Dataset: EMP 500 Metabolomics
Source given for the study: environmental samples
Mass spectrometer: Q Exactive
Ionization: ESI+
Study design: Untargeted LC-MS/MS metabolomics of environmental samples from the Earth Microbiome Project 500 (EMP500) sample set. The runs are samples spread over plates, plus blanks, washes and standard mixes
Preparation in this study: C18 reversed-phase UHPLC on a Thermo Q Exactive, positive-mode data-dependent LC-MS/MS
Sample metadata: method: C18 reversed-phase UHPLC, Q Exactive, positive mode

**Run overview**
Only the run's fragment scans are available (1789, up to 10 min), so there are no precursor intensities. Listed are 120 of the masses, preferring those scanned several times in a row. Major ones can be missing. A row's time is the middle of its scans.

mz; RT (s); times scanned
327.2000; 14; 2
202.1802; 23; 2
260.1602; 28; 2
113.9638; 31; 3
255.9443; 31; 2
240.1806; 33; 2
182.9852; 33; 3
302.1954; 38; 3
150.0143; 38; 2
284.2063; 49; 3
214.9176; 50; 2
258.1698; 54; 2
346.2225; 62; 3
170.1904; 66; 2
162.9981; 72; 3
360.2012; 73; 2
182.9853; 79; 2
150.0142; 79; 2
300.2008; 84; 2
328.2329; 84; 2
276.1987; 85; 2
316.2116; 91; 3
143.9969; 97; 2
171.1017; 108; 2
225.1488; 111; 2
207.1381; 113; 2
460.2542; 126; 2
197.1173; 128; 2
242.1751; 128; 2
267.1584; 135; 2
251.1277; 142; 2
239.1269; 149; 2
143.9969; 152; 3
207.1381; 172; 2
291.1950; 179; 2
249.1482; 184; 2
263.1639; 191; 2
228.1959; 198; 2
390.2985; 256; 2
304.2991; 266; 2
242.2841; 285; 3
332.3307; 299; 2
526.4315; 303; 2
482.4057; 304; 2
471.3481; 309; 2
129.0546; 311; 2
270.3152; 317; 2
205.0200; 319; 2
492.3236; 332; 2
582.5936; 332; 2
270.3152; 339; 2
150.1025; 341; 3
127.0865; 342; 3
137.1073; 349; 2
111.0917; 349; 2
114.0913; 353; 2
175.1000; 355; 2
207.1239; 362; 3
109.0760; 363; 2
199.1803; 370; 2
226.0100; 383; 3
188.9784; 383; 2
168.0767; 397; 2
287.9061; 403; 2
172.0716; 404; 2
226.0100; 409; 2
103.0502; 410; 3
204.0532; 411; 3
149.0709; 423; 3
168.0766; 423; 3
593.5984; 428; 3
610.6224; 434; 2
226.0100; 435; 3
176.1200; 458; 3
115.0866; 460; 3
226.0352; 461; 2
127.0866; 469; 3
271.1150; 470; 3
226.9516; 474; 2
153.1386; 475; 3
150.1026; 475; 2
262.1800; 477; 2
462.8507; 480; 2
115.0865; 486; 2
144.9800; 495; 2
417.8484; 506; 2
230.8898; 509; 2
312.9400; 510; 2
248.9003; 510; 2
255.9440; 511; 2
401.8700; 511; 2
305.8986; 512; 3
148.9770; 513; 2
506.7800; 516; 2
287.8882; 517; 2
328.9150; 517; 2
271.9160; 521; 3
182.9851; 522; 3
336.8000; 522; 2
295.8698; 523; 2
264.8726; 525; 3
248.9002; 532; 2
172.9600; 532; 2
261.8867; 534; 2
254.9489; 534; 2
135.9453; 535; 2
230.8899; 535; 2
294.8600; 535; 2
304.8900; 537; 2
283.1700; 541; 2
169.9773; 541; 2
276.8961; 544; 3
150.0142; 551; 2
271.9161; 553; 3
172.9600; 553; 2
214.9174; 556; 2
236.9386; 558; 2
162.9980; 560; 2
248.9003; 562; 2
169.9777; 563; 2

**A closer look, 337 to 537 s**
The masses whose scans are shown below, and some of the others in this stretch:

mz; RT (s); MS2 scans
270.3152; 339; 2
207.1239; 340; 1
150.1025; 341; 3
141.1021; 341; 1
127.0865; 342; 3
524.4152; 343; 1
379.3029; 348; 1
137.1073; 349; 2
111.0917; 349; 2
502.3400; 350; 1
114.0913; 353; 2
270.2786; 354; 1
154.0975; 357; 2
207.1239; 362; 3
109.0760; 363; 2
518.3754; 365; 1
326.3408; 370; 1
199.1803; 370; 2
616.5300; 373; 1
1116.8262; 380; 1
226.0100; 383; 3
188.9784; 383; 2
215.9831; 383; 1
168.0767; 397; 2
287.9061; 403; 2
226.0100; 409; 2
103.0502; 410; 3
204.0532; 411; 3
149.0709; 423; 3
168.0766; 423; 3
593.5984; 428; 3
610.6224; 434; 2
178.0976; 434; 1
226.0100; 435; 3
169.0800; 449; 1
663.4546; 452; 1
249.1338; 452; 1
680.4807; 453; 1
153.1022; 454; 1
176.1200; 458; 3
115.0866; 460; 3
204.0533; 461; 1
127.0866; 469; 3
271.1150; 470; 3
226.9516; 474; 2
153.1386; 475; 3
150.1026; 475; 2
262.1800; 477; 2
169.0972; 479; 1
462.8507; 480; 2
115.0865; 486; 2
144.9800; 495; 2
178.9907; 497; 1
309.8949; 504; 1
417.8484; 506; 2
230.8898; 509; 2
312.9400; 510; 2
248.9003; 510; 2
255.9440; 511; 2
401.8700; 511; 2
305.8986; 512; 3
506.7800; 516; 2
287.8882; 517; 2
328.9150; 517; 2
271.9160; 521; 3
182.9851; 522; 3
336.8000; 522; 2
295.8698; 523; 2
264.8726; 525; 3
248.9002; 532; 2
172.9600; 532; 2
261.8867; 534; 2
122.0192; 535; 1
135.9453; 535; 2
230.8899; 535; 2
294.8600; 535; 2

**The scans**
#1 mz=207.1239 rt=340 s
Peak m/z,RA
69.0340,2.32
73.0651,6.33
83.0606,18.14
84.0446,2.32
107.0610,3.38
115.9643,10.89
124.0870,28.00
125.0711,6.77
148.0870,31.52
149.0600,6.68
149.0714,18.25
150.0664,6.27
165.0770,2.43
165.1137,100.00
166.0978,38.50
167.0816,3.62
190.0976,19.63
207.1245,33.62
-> Ion formula C10H15N4O+; adduct and structure open. Estimated probability 0.95.
Annotated peaks: 73.0651 C4H9O+; 83.0606 C4H7N2+; 124.0870 C6H10N3+; 125.0711 C6H9N2O+; 148.0870 C8H10N3+; 149.0714 C8H9N2O+; 150.0664 C7H8N3O+; 165.1137 C8H13N4+; 166.0978 C8H12N3O+; 190.0976 C10H12N3O+; 207.1245 C10H15N4O+ precursor

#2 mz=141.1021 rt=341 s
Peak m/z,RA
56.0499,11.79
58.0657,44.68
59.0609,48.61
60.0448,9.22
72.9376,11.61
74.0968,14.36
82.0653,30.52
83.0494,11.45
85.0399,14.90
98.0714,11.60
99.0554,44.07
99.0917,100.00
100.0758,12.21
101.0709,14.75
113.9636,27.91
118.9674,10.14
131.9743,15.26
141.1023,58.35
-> C7H13N2O+; most likely C7H12N2O as [M+H]+. No structure assigned. Estimated probability 0.93.
Annotated peaks: 56.0499 C3H6N+; 58.0657 C3H8N+; 59.0609 C2H7N2+; 60.0448 C2H6NO+; 74.0968 C4H12N+; 82.0653 C5H8N+; 83.0494 C5H7O+; 85.0399 C3H5N2O+; 99.0554 C4H7N2O+; 99.0917 C5H11N2+; 100.0758 C5H10NO+; 101.0709 C4H9N2O+; 141.1023 C7H13N2O+ precursor

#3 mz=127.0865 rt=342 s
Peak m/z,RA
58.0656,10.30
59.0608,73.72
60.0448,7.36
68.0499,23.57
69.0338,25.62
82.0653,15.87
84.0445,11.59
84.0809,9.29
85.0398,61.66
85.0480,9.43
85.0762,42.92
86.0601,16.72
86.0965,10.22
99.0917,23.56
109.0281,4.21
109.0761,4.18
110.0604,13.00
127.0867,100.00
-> Ion formula C6H11N2O+; adduct and structure open. Estimated probability 1.00.
Annotated peaks: 58.0656 C3H8N+; 59.0608 C2H7N2+; 60.0448 C2H6NO+; 68.0499 C4H6N+; 69.0338 C4H5O+; 82.0653 C5H8N+; 84.0445 C4H6NO+; 84.0809 C5H10N+; 85.0398 C3H5N2O+; 85.0762 C4H9N2+; 86.0601 C4H8NO+; 99.0917 C5H11N2+; 109.0761 C6H9N2+; 110.0604 C6H8NO+; 127.0867 C6H11N2O+ precursor

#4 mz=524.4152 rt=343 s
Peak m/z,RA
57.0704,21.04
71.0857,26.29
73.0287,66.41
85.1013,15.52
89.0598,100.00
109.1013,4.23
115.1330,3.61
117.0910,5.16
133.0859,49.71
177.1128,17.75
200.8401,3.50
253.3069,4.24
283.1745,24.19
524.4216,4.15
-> C27H58NO8+; most likely C27H54O8 as [M+NH4]+. No structure assigned. Estimated probability 0.96. Class: Carboxylic acids and derivatives.
Chance of each structure for C27H54O8 [M+NH4]+: CCCCCCCCCCCCCCOCCOCCOCCOCCOCCOCCOC=O (in silico): 0.14; none of these: 0.86
Annotated peaks: 57.0704 C4H9+; 71.0857 C5H11+; 73.0287 C3H5O2+; 85.1013 C6H13+; 109.1013 C8H13+; 117.0910 C6H13O2+; 283.1745 C12H27O7+; 524.4216 C27H58NO8+ precursor

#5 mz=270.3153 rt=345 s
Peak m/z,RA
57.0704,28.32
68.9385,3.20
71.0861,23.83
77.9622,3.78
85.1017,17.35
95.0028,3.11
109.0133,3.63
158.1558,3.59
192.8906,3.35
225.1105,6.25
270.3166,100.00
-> Ion formula C18H40N+; adduct and structure open. Estimated probability 1.00.
Annotated peaks: 57.0704 C4H9+; 71.0861 C5H11+; 85.1017 C6H13+; 270.3166 C18H40N+ precursor

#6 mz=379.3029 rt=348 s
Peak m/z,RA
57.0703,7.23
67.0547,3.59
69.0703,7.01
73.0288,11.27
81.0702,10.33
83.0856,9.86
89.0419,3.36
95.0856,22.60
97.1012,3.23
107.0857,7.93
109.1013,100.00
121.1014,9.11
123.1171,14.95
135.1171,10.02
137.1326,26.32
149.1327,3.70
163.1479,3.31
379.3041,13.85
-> Tentative composition C24H43OS+. Estimated probability 0.67.
Annotated peaks: 57.0703 C4H9+; 69.0703 C5H9+; 81.0702 C6H9+; 83.0856 C6H11+; 95.0856 C7H11+; 107.0857 C8H11+; 109.1013 C8H13+; 121.1014 C9H13+; 123.1171 C9H15+; 135.1171 C10H15+; 137.1326 C10H17+; 379.3041 C24H43OS+ precursor

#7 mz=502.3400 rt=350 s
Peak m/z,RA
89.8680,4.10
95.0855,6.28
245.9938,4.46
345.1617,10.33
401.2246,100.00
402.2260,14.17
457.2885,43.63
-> Tentative composition C23H52NO8S+. A better scan would help confirm this. Some main peaks are unassigned, so the spectrum may be mixed.

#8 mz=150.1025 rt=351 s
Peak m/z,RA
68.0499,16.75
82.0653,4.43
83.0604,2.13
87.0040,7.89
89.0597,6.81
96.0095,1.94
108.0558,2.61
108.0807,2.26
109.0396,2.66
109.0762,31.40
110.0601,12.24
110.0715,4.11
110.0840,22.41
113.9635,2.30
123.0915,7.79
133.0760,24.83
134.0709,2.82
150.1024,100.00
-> Ion formula C8H12N3+; adduct and structure open. Estimated probability 1.00.
Annotated peaks: 68.0499 C4H6N+; 82.0653 C5H8N+; 83.0604 C4H7N2+; 108.0558 C5H6N3+; 108.0807 C7H10N+; 109.0762 C6H9N2+; 110.0715 C5H8N3+; 123.0915 C7H11N2+; 133.0760 C8H9N2+; 134.0709 C7H8N3+; 150.1024 C8H12N3+ precursor

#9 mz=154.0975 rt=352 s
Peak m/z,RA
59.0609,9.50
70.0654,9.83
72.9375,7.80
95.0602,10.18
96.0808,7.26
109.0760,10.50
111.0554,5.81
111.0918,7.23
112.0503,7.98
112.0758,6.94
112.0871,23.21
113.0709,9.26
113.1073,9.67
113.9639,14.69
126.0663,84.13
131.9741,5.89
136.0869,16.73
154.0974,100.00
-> C7H12N3O+; most likely C7H11N3O as [M+H]+. No structure assigned. Estimated probability 0.86.
Chance of each structure for C7H11N3O [M+H]+: N-Acetylhistamine, CC(=O)NCCc1c[nH]cn1: 0.23; none of these: 0.77
Annotated peaks: 59.0609 C2H7N2+; 70.0654 C4H8N+; 95.0602 C5H7N2+; 96.0808 C6H10N+; 109.0760 C6H9N2+; 111.0554 C5H7N2O+; 111.0918 C6H11N2+; 112.0503 C4H6N3O+; 112.0758 C6H10NO+; 112.0871 C5H10N3+; 113.0709 C5H9N2O+; 126.0663 C5H8N3O+; 136.0869 C7H10N3+; 154.0974 C7H12N3O+ precursor

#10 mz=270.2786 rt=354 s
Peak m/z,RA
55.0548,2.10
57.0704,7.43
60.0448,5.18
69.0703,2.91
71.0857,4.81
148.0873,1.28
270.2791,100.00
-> Ion formula C17H36NO+; adduct and structure open. Estimated probability 0.99.
Annotated peaks: 55.0548 C4H7+; 57.0704 C4H9+; 60.0448 C2H6NO+; 69.0703 C5H9+; 71.0857 C5H11+; 270.2791 C17H36NO+ precursor

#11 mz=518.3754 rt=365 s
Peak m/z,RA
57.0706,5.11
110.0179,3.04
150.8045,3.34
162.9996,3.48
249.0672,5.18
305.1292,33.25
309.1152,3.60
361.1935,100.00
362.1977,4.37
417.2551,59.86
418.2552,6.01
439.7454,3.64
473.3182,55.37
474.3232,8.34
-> Precursor loses C2H7N to 473.3182. Small ions: 57.0706 C4H9+. Formula: undetermined. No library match.

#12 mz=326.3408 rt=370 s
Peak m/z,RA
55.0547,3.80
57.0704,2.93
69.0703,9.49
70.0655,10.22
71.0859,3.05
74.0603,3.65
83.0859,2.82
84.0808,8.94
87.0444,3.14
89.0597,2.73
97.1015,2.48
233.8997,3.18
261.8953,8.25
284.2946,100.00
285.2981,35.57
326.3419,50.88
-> Ion formula C21H44NO+; adduct and structure open. Estimated probability 0.98.
Annotated peaks: 69.0703 C5H9+; 70.0655 C4H8N+; 84.0808 C5H10N+; 284.2946 C18H38NO+; 326.3419 C21H44NO+ precursor

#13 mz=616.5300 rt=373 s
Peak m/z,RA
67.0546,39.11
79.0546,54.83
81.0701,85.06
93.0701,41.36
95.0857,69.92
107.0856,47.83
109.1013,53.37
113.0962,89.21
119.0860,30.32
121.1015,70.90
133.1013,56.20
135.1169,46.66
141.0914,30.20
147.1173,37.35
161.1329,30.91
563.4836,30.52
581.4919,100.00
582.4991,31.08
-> Tentative composition C39H70NO4+. Estimated probability 0.83.
Annotated peaks: 67.0546 C5H7+; 79.0546 C6H7+; 81.0701 C6H9+; 93.0701 C7H9+; 95.0857 C7H11+; 107.0856 C8H11+; 109.1013 C8H13+; 113.0962 C7H13O+; 119.0860 C9H11+; 121.1015 C9H13+; 133.1013 C10H13+; 135.1169 C10H15+; 141.0914 C8H13O2+; 147.1173 C11H15+; 161.1329 C12H17+; 563.4836 C39H63O2+; 581.4919 C39H65O3+; 582.4991 C39H66O3+•

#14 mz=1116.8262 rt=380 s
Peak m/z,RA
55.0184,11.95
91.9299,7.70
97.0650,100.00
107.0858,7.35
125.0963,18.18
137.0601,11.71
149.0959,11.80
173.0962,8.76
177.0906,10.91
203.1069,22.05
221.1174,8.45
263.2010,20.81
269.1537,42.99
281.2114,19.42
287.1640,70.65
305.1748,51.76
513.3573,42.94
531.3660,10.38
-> Small ions: 125.0963 C8H13O+, 107.0858 C8H11+, 97.0650 C6H9O+, 55.0184 C3H3O+. Formula: undetermined. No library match.

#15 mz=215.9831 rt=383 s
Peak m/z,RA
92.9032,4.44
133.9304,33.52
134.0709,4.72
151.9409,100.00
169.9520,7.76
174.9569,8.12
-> Reads as inorganic or metal-containing ion. Estimated probability 0.80.

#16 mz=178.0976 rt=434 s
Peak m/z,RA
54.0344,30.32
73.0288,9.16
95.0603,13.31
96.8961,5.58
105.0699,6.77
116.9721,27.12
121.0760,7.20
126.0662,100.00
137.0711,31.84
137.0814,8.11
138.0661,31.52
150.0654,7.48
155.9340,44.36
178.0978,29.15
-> Ion formula C9H12N3O+; adduct and structure open. Estimated probability 0.92.
Annotated peaks: 54.0344 C3H4N+; 95.0603 C5H7N2+; 105.0699 C8H9+; 121.0760 C7H9N2+; 126.0662 C5H8N3O+; 137.0711 C7H9N2O+; 138.0661 C6H8N3O+; 150.0654 C7H8N3O+; 178.0978 C9H12N3O+ precursor

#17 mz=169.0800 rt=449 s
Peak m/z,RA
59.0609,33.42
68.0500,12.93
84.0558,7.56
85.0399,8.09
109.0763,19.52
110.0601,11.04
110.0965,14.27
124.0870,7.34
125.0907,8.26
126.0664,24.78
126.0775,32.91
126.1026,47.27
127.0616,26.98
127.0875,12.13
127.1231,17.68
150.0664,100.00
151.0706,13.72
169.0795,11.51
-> C7H10N3O2+; most likely C7H9N3O2 as [M+H]+. No structure assigned. What was isolated is the M+1 isotope of that ion. Estimated probability 0.90.

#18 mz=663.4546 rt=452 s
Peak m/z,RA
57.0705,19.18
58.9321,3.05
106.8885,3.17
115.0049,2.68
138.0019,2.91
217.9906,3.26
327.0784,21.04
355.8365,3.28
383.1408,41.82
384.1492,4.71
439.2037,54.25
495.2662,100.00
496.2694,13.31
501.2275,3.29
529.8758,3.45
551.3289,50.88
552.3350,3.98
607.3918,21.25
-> Ion formula C42H64O4P+; adduct and structure open. Estimated probability 0.95.
Annotated peaks: 57.0705 C4H9+; 327.0784 C18H16O4P+; 383.1408 C22H24O4P+; 439.2037 C26H32O4P+; 495.2662 C30H40O4P+; 551.3289 C34H48O4P+; 607.3918 C38H56O4P+

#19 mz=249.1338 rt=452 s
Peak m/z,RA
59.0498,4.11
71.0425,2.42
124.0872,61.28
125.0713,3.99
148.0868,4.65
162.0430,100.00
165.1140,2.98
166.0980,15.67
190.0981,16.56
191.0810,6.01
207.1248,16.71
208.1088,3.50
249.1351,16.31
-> Tentative composition C12H17N4O2+. Another ion of the same compound would help confirm this. Estimated probability 0.84.
Annotated peaks: 59.0498 C3H7O+; 124.0872 C6H10N3+; 148.0868 C8H10N3+; 162.0430 C8H6N2O2+•; 166.0980 C8H12N3O+; 190.0981 C10H12N3O+; 191.0810 C10H11N2O2+; 207.1248 C10H15N4O+; 249.1351 C12H17N4O2+ precursor

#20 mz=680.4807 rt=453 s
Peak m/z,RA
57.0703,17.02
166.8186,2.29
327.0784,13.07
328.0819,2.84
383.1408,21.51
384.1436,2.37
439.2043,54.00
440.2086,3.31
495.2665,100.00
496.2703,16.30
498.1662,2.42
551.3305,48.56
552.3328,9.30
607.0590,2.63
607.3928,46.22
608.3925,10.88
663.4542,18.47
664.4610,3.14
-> Likely Tris(2,4-di-tert-butylphenyl)phosphate, CC(C)(C)c1ccc(OP(=O)(Oc2ccc(C(C)(C)C)cc2C(C)(C)C)Oc2ccc(C(C)(C)C)cc2C(C)(C)C)c(C(C)(C)C)c1 (C42H63O4P, [M+NH4]+). Estimated probability 0.86. Class: Organic phosphoric acids and derivatives.
Chance of each structure for C42H63O4P [M+NH4]+: Tris(2,4-di-tert-butylphenyl)phosphate, CC(C)(C)c1ccc(OP(=O)(Oc2ccc(C(C)(C)C)cc2C(C)(C)C)Oc2ccc(C(C)(C)C)cc2C(C)(C)C)c(C(C)(C)C)c1: 0.86; none of these: 0.14
Annotated peaks: 57.0703 C4H9+ from *C(C)(C)C; 327.0784 C18H16O4P+; 383.1408 C22H24O4P+; 439.2043 C26H32O4P+; 495.2665 C30H40O4P+; 551.3305 C34H48O4P+; 607.3928 C38H56O4P+; 663.4542 C42H64O4P+

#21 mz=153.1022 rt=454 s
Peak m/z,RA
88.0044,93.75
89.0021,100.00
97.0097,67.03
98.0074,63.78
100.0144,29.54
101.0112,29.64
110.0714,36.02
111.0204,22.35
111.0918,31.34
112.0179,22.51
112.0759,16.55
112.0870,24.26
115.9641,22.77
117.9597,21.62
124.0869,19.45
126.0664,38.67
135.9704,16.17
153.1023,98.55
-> Tentative composition C8H13N2O+. The call may need more than this one scan.

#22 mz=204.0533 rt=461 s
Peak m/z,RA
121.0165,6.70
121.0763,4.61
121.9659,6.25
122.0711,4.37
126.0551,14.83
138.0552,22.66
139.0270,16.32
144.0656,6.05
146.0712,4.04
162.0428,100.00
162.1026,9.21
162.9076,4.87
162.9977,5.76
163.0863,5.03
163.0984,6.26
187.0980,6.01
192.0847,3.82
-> C8H11KN3O+; most likely C8H11N3O as [M+K]+. No structure assigned. Another ion of the same compound would help confirm this. Estimated probability 0.83.
Annotated peaks: 121.0165 C4H6KN2+; 121.0763 C7H9N2+; 122.0711 C6H8N3+; 139.0270 C4H8KN2O+; 146.0712 C8H8N3+; 162.0428 C6H9KN3+

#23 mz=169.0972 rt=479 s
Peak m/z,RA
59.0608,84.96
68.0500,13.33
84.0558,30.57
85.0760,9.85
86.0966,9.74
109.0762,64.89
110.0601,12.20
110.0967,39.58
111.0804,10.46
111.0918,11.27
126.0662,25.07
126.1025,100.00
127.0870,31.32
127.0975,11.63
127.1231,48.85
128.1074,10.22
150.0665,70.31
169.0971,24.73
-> Tentative composition C8H13N2O2+.

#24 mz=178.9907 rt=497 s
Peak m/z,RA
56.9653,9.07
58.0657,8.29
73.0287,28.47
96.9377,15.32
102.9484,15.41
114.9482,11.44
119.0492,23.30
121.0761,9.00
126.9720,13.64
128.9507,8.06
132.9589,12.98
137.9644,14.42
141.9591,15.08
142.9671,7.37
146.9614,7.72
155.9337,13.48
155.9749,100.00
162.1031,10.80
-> Reads as inorganic or metal-containing ion. Estimated probability 0.80.

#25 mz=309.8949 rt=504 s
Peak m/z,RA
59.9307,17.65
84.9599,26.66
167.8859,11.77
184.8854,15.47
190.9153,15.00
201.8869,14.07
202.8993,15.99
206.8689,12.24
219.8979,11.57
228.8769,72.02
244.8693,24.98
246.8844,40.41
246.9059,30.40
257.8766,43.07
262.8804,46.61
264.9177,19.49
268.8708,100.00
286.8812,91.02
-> Reads as inorganic or metal-containing ion. Estimated probability 0.80.

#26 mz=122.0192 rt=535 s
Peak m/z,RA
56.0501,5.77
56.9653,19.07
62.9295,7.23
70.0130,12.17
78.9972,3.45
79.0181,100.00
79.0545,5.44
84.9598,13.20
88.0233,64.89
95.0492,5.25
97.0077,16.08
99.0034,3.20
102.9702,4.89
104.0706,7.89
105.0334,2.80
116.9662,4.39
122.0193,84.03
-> Formula: undetermined. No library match.

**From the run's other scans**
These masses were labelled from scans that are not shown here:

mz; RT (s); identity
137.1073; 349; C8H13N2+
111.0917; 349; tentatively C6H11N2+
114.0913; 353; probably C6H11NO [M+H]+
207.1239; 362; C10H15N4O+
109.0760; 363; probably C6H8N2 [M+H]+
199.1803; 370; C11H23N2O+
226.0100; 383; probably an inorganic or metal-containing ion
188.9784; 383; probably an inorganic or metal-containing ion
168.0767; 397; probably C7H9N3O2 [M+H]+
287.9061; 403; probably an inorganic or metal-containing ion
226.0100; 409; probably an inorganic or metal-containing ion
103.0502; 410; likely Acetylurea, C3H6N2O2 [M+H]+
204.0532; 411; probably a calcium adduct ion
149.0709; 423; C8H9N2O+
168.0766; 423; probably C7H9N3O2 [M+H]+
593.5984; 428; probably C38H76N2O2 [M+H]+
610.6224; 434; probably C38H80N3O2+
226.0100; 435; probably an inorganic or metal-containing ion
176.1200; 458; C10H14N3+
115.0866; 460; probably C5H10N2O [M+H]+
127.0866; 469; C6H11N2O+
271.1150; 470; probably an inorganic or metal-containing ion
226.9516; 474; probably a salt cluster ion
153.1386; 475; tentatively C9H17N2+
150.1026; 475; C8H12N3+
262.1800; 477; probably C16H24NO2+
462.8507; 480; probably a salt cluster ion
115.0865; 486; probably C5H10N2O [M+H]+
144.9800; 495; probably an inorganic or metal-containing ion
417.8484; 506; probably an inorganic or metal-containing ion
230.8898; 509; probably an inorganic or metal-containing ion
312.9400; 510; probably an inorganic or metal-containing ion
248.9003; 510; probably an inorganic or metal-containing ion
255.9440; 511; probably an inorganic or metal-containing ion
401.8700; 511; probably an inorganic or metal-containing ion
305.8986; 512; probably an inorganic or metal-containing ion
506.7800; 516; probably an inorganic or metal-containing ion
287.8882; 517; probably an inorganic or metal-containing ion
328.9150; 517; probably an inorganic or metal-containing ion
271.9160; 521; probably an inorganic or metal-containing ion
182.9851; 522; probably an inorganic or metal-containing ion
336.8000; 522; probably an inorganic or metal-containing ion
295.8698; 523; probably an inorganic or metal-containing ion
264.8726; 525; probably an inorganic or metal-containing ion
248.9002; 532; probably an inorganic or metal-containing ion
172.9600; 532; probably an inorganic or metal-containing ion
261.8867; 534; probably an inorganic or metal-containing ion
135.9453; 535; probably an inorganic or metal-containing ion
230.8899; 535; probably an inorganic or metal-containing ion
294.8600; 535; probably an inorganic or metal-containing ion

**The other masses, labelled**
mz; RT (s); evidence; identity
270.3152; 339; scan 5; C18H40N+
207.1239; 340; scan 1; C10H15N4O+
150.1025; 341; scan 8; C8H12N3+
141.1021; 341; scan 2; probably C7H12N2O [M+H]+
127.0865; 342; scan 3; C6H11N2O+
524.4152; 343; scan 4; probably C27H54O8 [M+NH4]+
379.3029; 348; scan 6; tentatively C24H43OS+
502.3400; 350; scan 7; tentatively C23H52NO8S+ (the spectrum may be mixed)
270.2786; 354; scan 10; C17H36NO+
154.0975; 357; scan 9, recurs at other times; probably C7H11N3O [M+H]+ (perhaps background, or a peak's tail)
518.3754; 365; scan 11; unknown
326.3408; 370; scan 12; C21H44NO+
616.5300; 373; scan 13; tentatively C39H70NO4+
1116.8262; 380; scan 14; unknown
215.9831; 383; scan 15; probably an inorganic or metal-containing ion
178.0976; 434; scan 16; C9H12N3O+
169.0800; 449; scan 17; perhaps an isotope peak of C7H10N3O2+
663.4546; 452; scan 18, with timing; probably [M+H]+ of the molecule that gives 680.4807 (likely Tris(2,4-di-tert-butylphenyl)phosphate), usually a lab contaminant
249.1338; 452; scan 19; tentatively C12H17N4O2+
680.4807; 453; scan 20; likely Tris(2,4-di-tert-butylphenyl)phosphate, C42H63O4P [M+NH4]+, usually a lab contaminant
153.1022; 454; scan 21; tentatively C8H13N2O+
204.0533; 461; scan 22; probably C8H11N3O [M+K]+
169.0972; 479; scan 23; tentatively C8H13N2O2+
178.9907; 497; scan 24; probably an inorganic or metal-containing ion
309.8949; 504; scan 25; probably an inorganic or metal-containing ion
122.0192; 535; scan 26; unknown

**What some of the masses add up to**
- At 453 s, 2 masses probably come from one molecule, likely Tris(2,4-di-tert-butylphenyl)phosphate (C42H63O4P), usually a lab contaminant: 680.4807 [M+NH4]+ and 663.4546 [M+H]+.